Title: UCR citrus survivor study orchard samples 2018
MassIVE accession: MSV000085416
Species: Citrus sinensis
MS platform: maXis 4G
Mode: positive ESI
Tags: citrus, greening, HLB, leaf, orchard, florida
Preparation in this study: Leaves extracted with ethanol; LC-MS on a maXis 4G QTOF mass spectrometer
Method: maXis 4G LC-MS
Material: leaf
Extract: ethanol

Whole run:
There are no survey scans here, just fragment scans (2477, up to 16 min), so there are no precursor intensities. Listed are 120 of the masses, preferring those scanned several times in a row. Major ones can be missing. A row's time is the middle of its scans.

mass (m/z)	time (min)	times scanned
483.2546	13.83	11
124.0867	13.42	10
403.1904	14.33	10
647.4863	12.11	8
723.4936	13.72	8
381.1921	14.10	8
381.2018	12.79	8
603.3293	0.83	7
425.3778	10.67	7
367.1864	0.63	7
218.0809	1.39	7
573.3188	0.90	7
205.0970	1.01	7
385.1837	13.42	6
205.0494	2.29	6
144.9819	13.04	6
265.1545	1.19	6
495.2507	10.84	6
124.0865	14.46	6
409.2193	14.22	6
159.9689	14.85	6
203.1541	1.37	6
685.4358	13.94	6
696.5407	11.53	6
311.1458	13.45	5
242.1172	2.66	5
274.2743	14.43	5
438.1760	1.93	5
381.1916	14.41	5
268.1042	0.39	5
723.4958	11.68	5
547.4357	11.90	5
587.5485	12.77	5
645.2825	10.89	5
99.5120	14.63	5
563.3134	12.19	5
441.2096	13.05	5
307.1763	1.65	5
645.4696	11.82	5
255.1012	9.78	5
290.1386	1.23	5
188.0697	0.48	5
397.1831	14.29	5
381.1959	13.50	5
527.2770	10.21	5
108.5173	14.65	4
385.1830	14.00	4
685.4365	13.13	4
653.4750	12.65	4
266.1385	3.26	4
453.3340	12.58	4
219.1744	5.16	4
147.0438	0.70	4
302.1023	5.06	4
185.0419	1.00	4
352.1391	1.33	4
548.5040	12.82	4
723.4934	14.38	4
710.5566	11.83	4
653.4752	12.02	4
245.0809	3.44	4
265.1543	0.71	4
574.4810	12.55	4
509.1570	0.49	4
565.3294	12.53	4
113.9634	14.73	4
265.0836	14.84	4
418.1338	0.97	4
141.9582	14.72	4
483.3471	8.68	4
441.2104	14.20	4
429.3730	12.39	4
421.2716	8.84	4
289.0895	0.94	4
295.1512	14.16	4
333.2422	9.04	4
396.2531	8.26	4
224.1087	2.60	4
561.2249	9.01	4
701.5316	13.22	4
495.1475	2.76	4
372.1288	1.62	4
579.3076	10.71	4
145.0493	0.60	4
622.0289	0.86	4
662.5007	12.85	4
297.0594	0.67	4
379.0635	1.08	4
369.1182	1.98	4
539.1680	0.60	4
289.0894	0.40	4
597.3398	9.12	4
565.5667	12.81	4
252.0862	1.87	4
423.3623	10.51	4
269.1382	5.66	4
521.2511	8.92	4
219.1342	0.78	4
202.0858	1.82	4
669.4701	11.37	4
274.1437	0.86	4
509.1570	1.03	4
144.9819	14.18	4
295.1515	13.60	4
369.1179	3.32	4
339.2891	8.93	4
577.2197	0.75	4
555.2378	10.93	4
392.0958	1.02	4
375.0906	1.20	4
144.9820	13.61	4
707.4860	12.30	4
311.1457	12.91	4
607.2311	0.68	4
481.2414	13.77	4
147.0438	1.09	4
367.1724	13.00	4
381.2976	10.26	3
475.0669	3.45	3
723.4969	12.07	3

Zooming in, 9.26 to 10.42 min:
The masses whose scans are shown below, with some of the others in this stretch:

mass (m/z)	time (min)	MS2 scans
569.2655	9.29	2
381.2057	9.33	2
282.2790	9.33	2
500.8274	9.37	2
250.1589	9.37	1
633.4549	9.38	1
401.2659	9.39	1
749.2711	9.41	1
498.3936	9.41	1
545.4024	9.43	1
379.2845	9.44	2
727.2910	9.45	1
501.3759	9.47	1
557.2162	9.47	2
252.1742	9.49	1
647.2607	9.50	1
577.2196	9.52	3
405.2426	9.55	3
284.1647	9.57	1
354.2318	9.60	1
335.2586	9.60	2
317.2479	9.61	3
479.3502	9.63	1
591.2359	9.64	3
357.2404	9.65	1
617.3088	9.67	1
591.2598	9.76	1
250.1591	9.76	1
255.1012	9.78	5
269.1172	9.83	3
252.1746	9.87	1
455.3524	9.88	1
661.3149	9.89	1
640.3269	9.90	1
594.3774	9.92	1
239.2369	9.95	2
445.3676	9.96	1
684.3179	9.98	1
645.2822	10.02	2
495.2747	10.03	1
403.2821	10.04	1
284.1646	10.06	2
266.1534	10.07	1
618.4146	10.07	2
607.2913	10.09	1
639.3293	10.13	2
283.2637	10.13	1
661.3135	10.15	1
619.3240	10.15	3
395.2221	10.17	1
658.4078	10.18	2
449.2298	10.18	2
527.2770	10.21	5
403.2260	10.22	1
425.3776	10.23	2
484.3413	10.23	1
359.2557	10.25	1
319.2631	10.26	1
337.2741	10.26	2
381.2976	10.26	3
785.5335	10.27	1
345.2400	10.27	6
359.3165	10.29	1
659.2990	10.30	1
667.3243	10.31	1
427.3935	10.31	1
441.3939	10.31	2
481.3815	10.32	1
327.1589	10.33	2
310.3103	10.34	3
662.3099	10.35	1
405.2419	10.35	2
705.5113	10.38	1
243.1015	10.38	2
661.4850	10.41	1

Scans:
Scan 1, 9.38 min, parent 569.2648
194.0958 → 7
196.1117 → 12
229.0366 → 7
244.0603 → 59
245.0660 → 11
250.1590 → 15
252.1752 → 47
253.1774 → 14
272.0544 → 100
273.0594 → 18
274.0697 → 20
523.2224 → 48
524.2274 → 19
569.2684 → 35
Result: Best ion formula, uncertain: C34H37N2O6+.
Assigned peaks:
569.2684 C34H37N2O6+ precursor
523.2224 C32H31N2O5+ (loss of C2H6O)
274.0697 C14H12NO5+
272.0544 C14H10NO5+
252.1752 C18H22N+
250.1590 C18H20N+
244.0603 C13H10NO4+
196.1117 C14H14N+
194.0958 C14H12N+

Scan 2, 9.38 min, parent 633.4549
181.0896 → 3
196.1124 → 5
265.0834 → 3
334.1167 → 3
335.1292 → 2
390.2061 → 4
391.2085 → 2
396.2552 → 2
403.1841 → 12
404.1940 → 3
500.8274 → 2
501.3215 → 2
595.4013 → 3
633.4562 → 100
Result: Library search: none. No formula scored well.

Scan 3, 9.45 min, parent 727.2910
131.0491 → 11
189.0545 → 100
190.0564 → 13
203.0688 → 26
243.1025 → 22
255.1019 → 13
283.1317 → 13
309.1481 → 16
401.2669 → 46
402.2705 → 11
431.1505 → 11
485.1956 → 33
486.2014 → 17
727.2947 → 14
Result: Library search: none. No formula scored well.

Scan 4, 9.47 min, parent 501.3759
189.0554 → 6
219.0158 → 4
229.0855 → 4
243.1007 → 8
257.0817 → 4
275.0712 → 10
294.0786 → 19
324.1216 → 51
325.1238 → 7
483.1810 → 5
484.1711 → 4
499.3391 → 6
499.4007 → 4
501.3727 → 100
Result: Best ion formula, uncertain: C26H54NaO7+. Another ion of the same compound would help confirm this.

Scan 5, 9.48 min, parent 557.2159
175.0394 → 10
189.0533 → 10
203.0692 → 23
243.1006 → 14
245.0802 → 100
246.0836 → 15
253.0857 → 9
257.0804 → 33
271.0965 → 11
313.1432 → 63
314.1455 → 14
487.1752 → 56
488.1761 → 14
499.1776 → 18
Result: Ion C33H33O8+, likely [M+H]+ of C33H32O8; structure open.
Assigned peaks:
487.1752 C29H27O7+ (loss of C4H6O)
313.1432 C19H21O4+
271.0965 C16H15O4+
257.0804 C15H13O4+
253.0857 C16H13O3+
245.0802 C14H13O4+
243.1006 C15H15O3+
203.0692 C12H11O3+
189.0533 C11H9O3+
175.0394 C10H7O3+

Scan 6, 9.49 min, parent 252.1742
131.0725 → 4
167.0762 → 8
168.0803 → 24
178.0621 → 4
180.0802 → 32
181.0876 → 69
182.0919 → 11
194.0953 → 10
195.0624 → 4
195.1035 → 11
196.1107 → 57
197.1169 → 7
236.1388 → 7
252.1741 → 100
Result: Ion C18H22N+, likely [M+H]+ of C18H21N; structure open.
Assigned peaks:
252.1741 C18H22N+ precursor
196.1107 C14H14N+ (loss of C4H8)
195.1035 C14H13N+•
194.0953 C14H12N+ (loss of C4H10)
181.0876 C13H11N+•
180.0802 C13H10N+ (loss of C5H12)
168.0803 C12H10N+ (loss of C6H12)

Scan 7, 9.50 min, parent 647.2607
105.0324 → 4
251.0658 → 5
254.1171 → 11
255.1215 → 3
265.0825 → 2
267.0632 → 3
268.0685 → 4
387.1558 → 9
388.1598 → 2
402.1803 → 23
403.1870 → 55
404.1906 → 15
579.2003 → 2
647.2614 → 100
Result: Ion C38H40NaO8+, likely [M+Na]+ of C38H40O8; structure open.
Candidates for C38H40O8 [M+Na]+, with the chance of each:
C=CC(C)(C)c1cc2c(OC3c4c(ccc5ccc(=O)oc45)OC(C)(C)C3O)c3c(c(C(C)(C)C=C)c2oc1=O)OC(C)(C)C=C3: 30%
not listed: 70%
Assigned peaks:
647.2614 C38H40NaO8+ precursor
403.1870 C24H28NaO4+
387.1558 C23H24NaO4+
267.0632 C14H12NaO4+
265.0825 C15H14NaO3+
105.0324 C7H5O+

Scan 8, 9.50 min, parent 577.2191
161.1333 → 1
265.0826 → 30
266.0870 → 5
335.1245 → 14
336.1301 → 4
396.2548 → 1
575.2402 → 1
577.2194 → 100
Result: Ion C34H34NaO7+, likely [M+Na]+ of C34H34O7; structure open. Class: Coumarins and derivatives.
Candidates for C34H34O7 [M+Na]+, with the chance of each:
C=CC(C)(C)c1c2c3c(c4ccc(=O)oc14)OC(C)(C=Cc1c(OC)ccc4ccc(=O)oc14)CC3CC(C)(C)O2: 12%
C=CC(C)(C)c1c2c3c(c4ccc(=O)oc14)OC(C)(C=Cc1cc4ccc(=O)oc4cc1OC)CC3CC(C)(C)O2 (in silico): 7%
not listed: 81%
Assigned peaks:
577.2194 C34H34NaO7+ precursor
335.1245 C19H20NaO4+
265.0826 C15H14NaO3+

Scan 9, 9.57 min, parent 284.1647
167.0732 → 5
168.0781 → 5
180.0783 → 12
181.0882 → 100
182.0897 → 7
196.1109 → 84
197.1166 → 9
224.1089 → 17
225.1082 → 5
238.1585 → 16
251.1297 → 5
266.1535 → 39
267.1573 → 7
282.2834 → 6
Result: Ion C18H22NO2+, likely [M+H]+ of C18H21NO2; structure open. A better scan would help confirm this.
Assigned peaks:
266.1535 C18H20NO+ (loss of H2O)
238.1585 C17H20N+ (loss of CH2O2)
196.1109 C14H14N+ (loss of C4H8O2)
181.0882 C13H11N+•

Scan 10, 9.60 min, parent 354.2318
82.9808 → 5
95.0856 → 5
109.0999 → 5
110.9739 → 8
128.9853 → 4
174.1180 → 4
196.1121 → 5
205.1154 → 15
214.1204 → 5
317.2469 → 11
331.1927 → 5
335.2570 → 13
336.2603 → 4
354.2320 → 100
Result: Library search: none. No formula scored well. By mass alone: 95.0856 C7H11+.

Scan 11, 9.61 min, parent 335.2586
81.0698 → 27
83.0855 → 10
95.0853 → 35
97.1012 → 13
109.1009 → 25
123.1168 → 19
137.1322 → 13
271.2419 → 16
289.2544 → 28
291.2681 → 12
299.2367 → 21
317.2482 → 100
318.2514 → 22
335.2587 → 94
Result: Composition C21H35O3+; not identified further.
Assigned peaks:
335.2587 C21H35O3+ precursor
317.2482 C21H33O2+ (loss of H2O)
299.2367 C21H31O+ (loss of 2 H2O)
291.2681 C20H35O+ (loss of CO2)
271.2419 C20H31+ (loss of CH2O2 + H2O)
137.1322 C10H17+
123.1168 C9H15+
109.1009 C8H13+
97.1012 C7H13+
95.0853 C7H11+
83.0855 C6H11+
81.0698 C6H9+

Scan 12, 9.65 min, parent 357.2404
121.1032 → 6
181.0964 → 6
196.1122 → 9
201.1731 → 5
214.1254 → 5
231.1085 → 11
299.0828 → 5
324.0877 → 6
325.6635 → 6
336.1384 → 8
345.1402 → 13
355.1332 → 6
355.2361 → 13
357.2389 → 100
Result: Composition C21H34NaO3+; not identified further. Another ion of the same compound would help confirm this.

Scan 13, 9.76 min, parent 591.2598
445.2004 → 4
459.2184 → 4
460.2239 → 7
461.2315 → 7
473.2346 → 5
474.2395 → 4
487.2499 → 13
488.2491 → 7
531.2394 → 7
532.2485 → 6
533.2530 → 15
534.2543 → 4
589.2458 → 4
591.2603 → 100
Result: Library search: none. No formula scored well. Mass differences fit C2H4O2 to 531.2394, C5H8O4 to 459.2184, C6H10O4 to 445.2004.

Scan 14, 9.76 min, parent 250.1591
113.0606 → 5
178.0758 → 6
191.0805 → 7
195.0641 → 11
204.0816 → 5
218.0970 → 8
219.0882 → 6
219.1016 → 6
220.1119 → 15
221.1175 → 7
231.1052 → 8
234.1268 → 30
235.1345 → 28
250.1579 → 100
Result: Composition C18H20N+; not identified further.

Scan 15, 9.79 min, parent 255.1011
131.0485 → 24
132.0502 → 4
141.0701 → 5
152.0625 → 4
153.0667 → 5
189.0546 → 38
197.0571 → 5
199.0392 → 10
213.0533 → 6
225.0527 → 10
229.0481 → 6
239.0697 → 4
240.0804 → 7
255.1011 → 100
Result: Composition C16H15O3+; not identified further.
Candidates for C16H14O3 [M+H]+, with the chance of each:
3-(alpha,alpha-dimethylallyl)psoralen, C=CC(C)(C)c1cc2cc3ccoc3cc2oc1=O: 26%
not listed: 74%
Assigned peaks:
255.1011 C16H15O3+ precursor
239.0697 C15H11O3+ (loss of CH4)
213.0533 C13H9O3+ (loss of C3H6)
199.0392 C12H7O3+ (loss of C4H8)
189.0546 C11H9O3+ (loss of C5H6)
141.0701 C11H9+
131.0485 C9H7O+

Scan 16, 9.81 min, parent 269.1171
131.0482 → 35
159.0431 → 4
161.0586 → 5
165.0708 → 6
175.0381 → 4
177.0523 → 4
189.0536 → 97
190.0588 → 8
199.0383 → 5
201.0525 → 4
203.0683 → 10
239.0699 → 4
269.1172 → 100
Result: Composition C17H17O3+; not identified further.
Assigned peaks:
269.1172 C17H17O3+ precursor
199.0383 C12H7O3+ (loss of C5H10)
189.0536 C11H9O3+ (loss of C6H8)
175.0381 C10H7O3+ (loss of C7H10)
161.0586 C10H9O2+
159.0431 C10H7O2+
131.0482 C9H7O+

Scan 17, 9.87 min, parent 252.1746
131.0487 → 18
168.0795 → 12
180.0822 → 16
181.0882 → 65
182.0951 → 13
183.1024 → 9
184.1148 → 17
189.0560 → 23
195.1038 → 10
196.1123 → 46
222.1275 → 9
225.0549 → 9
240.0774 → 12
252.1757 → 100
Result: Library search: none. No formula scored well. Mass differences fit C4H8 to 196.1123.

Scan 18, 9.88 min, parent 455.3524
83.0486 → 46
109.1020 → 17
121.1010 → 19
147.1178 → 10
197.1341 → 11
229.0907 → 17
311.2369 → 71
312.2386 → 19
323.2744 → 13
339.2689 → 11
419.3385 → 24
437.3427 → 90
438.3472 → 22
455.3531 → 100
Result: Composition C30H47O3+; not identified further. A better scan would help confirm this.

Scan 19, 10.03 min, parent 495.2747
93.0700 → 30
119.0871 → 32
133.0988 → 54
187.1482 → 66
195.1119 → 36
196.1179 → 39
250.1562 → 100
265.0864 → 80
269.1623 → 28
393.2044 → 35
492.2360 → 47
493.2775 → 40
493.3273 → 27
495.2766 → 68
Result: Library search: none. No formula scored well. By mass alone: 93.0700 C7H9+.

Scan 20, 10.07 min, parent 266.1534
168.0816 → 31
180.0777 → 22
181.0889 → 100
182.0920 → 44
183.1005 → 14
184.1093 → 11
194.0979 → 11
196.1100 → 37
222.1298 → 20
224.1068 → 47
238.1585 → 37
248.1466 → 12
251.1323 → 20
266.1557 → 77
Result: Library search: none. No formula scored well. Mass differences fit CO to 238.1585, C3H6 to 224.1068.

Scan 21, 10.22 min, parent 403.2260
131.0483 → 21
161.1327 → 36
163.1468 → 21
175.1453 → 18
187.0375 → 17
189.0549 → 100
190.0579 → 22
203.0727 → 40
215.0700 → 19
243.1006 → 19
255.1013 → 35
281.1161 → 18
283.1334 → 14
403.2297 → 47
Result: Best ion formula, uncertain: C27H31O3+.
Candidates for C27H30O3 [M+H]+, with the chance of each:
CC(C)=CCCC(C)=CCOc1ccc2c(C)c(Cc3ccccc3)c(=O)oc2c1: 38%
not listed: 62%
Assigned peaks:
403.2297 C27H31O3+ precursor
283.1334 C18H19O3+
281.1161 C18H17O3+
255.1013 C16H15O3+
243.1006 C15H15O3+
215.0700 C13H11O3+
189.0549 C11H9O3+
163.1468 C12H19+
161.1327 C12H17+
131.0483 C9H7O+

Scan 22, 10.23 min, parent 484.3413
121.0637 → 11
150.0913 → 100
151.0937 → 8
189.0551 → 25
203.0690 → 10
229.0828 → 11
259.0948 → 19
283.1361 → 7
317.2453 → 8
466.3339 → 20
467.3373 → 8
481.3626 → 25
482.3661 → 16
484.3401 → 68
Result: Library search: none. No formula scored well. By mass alone: 150.0913 C9H12NO+.

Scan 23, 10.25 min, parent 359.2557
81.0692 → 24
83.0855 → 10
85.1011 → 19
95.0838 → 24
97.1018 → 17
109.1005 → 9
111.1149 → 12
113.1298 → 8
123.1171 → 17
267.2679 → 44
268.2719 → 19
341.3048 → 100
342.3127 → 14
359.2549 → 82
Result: Ion C21H36NaO3+, likely [M+Na]+ of C21H36O3; structure open. Another ion of the same compound would help confirm this.
Assigned peaks:
359.2549 C21H36NaO3+ precursor
267.2679 C18H35O+ (loss of C3HNaO2)
123.1171 C9H15+
109.1005 C8H13+
97.1018 C7H13+
85.1011 C6H13+
83.0855 C6H11+
81.0692 C6H9+

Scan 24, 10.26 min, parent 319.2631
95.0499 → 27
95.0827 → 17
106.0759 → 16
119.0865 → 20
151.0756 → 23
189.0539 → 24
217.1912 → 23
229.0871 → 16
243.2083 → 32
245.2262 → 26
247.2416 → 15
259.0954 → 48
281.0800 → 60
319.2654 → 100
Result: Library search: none. No formula scored well. By mass alone: 151.0756 C9H11O2+.

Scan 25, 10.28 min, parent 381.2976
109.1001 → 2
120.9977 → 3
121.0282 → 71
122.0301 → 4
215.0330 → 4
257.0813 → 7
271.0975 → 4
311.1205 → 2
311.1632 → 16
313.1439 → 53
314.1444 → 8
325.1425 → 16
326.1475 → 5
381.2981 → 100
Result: Composition C21H42NaO4+; not identified further. Another ion of the same compound would help confirm this.

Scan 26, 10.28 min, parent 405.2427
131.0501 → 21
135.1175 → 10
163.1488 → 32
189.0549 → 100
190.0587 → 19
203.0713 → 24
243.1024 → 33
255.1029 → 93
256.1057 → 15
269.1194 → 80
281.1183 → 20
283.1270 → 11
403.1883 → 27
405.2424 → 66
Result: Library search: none. No formula scored well.

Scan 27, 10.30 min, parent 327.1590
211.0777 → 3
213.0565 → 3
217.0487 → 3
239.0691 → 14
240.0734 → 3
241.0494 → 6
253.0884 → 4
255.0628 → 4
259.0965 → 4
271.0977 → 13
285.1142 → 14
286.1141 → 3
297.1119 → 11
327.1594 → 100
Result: Composition C20H23O4+; not identified further. A better scan would help confirm this.

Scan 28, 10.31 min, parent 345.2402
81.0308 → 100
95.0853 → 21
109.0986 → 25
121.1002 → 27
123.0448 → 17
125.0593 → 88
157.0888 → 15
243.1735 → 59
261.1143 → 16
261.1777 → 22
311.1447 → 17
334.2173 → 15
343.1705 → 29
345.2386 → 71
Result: Best ion formula, uncertain: C20H34NaO3+.

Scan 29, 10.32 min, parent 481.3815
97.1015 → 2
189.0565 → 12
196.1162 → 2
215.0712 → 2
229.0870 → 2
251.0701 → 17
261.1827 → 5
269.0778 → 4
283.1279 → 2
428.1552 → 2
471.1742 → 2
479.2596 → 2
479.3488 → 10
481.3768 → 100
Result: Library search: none. No formula scored well. By mass alone: 97.1015 C7H13+.

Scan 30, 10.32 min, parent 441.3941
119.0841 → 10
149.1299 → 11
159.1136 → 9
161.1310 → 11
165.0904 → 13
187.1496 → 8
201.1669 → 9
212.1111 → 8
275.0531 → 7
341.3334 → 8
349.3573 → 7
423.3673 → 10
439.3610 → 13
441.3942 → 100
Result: Best ion formula, uncertain: C27H53O4+. A better scan would help confirm this.

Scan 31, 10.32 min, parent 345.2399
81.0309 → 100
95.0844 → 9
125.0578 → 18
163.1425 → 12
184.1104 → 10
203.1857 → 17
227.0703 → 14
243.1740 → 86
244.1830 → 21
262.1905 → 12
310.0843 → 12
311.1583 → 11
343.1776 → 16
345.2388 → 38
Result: Best ion formula, uncertain: C20H34NaO3+.
Assigned peaks:
345.2388 C20H34NaO3+ precursor
243.1740 C17H23O+
125.0578 C5H10NaO2+
95.0844 C7H11+
81.0309 C3H6NaO+

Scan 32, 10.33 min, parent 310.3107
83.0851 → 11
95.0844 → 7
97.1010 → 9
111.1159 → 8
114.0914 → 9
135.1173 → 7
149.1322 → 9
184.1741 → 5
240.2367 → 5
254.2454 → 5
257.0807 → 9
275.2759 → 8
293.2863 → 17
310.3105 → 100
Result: Composition C20H40NO+; not identified further.

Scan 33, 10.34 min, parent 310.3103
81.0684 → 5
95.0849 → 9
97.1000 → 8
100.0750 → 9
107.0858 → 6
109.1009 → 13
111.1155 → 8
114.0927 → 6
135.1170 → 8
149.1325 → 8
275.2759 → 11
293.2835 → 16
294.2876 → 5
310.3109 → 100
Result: Likely the lipid FA 20:1 amide (C20H39NO, [M+H]+).

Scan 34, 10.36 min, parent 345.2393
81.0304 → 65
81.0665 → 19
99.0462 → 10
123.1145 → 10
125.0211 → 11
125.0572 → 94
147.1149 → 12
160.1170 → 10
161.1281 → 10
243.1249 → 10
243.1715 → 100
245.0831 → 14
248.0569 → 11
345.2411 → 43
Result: Ion C20H34NaO3+, likely [M+Na]+ of C20H34O3; structure open.
Assigned peaks:
345.2411 C20H34NaO3+ precursor
243.1715 C15H24NaO+
125.0572 C5H10NaO2+
125.0211 C4H6NaO3+
81.0304 C3H6NaO+

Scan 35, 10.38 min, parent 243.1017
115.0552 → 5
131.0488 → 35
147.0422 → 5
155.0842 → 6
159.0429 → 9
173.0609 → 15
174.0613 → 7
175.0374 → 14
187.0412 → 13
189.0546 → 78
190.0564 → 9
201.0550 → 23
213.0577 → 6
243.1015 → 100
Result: Composition C15H15O3+; not identified further. A better scan would help confirm this.
Assigned peaks:
243.1015 C15H15O3+ precursor
201.0550 C12H9O3+ (loss of C3H6)
189.0546 C11H9O3+ (loss of C4H6)
159.0429 C10H7O2+ (loss of C5H8O)
131.0488 C9H7O+

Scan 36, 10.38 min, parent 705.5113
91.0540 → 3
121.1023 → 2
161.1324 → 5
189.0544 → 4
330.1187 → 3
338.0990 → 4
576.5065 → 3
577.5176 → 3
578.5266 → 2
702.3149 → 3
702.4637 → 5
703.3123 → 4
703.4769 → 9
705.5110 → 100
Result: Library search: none. No formula scored well. By mass alone: 161.1324 C12H17+, 91.0540 C7H7+. Often a marker: 91.0540 (benzyl or tropylium); isomers are possible.

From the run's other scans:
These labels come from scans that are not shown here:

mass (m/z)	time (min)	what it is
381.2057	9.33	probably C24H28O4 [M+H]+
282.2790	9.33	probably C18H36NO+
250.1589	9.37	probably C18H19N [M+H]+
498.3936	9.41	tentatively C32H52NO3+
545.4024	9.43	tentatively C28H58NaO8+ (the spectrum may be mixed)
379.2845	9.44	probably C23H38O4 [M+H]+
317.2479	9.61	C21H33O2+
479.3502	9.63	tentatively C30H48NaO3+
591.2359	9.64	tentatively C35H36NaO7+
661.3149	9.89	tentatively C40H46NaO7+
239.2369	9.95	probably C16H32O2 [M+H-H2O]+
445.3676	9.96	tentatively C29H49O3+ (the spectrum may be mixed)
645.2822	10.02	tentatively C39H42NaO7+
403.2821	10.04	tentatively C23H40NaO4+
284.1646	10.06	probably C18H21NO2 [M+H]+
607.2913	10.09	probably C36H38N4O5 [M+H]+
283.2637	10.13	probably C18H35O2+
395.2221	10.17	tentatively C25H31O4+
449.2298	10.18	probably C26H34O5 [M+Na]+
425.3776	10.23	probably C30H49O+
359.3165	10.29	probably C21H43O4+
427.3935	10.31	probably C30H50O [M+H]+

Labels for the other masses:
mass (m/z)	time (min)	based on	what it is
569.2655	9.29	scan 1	tentatively C34H37N2O6+
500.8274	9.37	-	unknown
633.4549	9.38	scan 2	unknown
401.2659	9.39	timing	probably [M+Na]+ of the molecule that gives 379.2845 (C23H38O4)
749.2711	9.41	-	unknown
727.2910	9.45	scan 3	unknown
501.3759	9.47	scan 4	tentatively C26H54NaO7+
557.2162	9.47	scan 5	probably C33H32O8 [M+H]+
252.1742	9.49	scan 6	probably C18H21N [M+H]+
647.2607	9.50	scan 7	probably C38H40O8 [M+Na]+
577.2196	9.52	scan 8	probably C34H34O7 [M+Na]+
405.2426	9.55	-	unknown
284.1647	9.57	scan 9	probably C18H21NO2 [M+H]+
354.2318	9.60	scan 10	unknown
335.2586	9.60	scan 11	C21H35O3+
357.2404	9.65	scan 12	probably C21H34NaO3+
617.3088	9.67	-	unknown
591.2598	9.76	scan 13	unknown
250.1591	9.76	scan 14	probably C18H20N+
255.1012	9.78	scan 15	C16H15O3+
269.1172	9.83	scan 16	C17H17O3+
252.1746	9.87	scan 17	unknown
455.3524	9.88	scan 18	probably C30H47O3+
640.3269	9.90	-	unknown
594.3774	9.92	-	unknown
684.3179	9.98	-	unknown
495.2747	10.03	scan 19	unknown
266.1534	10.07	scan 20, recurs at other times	unknown (perhaps background, or a peak's tail)
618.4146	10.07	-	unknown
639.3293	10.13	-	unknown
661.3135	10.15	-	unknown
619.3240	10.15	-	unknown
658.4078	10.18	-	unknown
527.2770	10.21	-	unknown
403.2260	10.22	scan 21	tentatively C27H31O3+
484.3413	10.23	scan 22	unknown
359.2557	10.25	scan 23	probably C21H36O3 [M+Na]+
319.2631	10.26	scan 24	unknown
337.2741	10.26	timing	probably [M+H]+ of the molecule that gives 359.2557 (C21H36O3)
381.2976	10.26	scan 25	probably C21H42NaO4+
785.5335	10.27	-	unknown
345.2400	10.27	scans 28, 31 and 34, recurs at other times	probably C20H34O3 [M+Na]+ (perhaps background, or a peak's tail)
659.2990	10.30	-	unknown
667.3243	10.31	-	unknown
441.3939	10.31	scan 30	tentatively C27H53O4+
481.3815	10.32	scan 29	unknown
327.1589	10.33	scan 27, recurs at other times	probably C20H23O4+ (perhaps background, or a peak's tail)
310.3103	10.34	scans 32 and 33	likely FA 20:1 amide, C20H39NO [M+H]+
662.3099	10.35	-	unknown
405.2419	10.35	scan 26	unknown
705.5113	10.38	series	probably a PEG-type polymer or detergent, one of a series 44.026 Da apart in neutral mass
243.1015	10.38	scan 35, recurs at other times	probably C15H15O3+ (perhaps background, or a peak's tail)
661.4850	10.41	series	probably a PEG-type polymer or detergent, one of a series 44.026 Da apart in neutral mass

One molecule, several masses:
- At 9.44 min, 2 masses probably come from one molecule, C23H38O4: 379.2845 [M+H]+ and 401.2659 [M+Na]+.
- At 10.25 min, 2 masses probably come from one molecule, C21H36O3: 359.2557 [M+Na]+ and 337.2741 [M+H]+.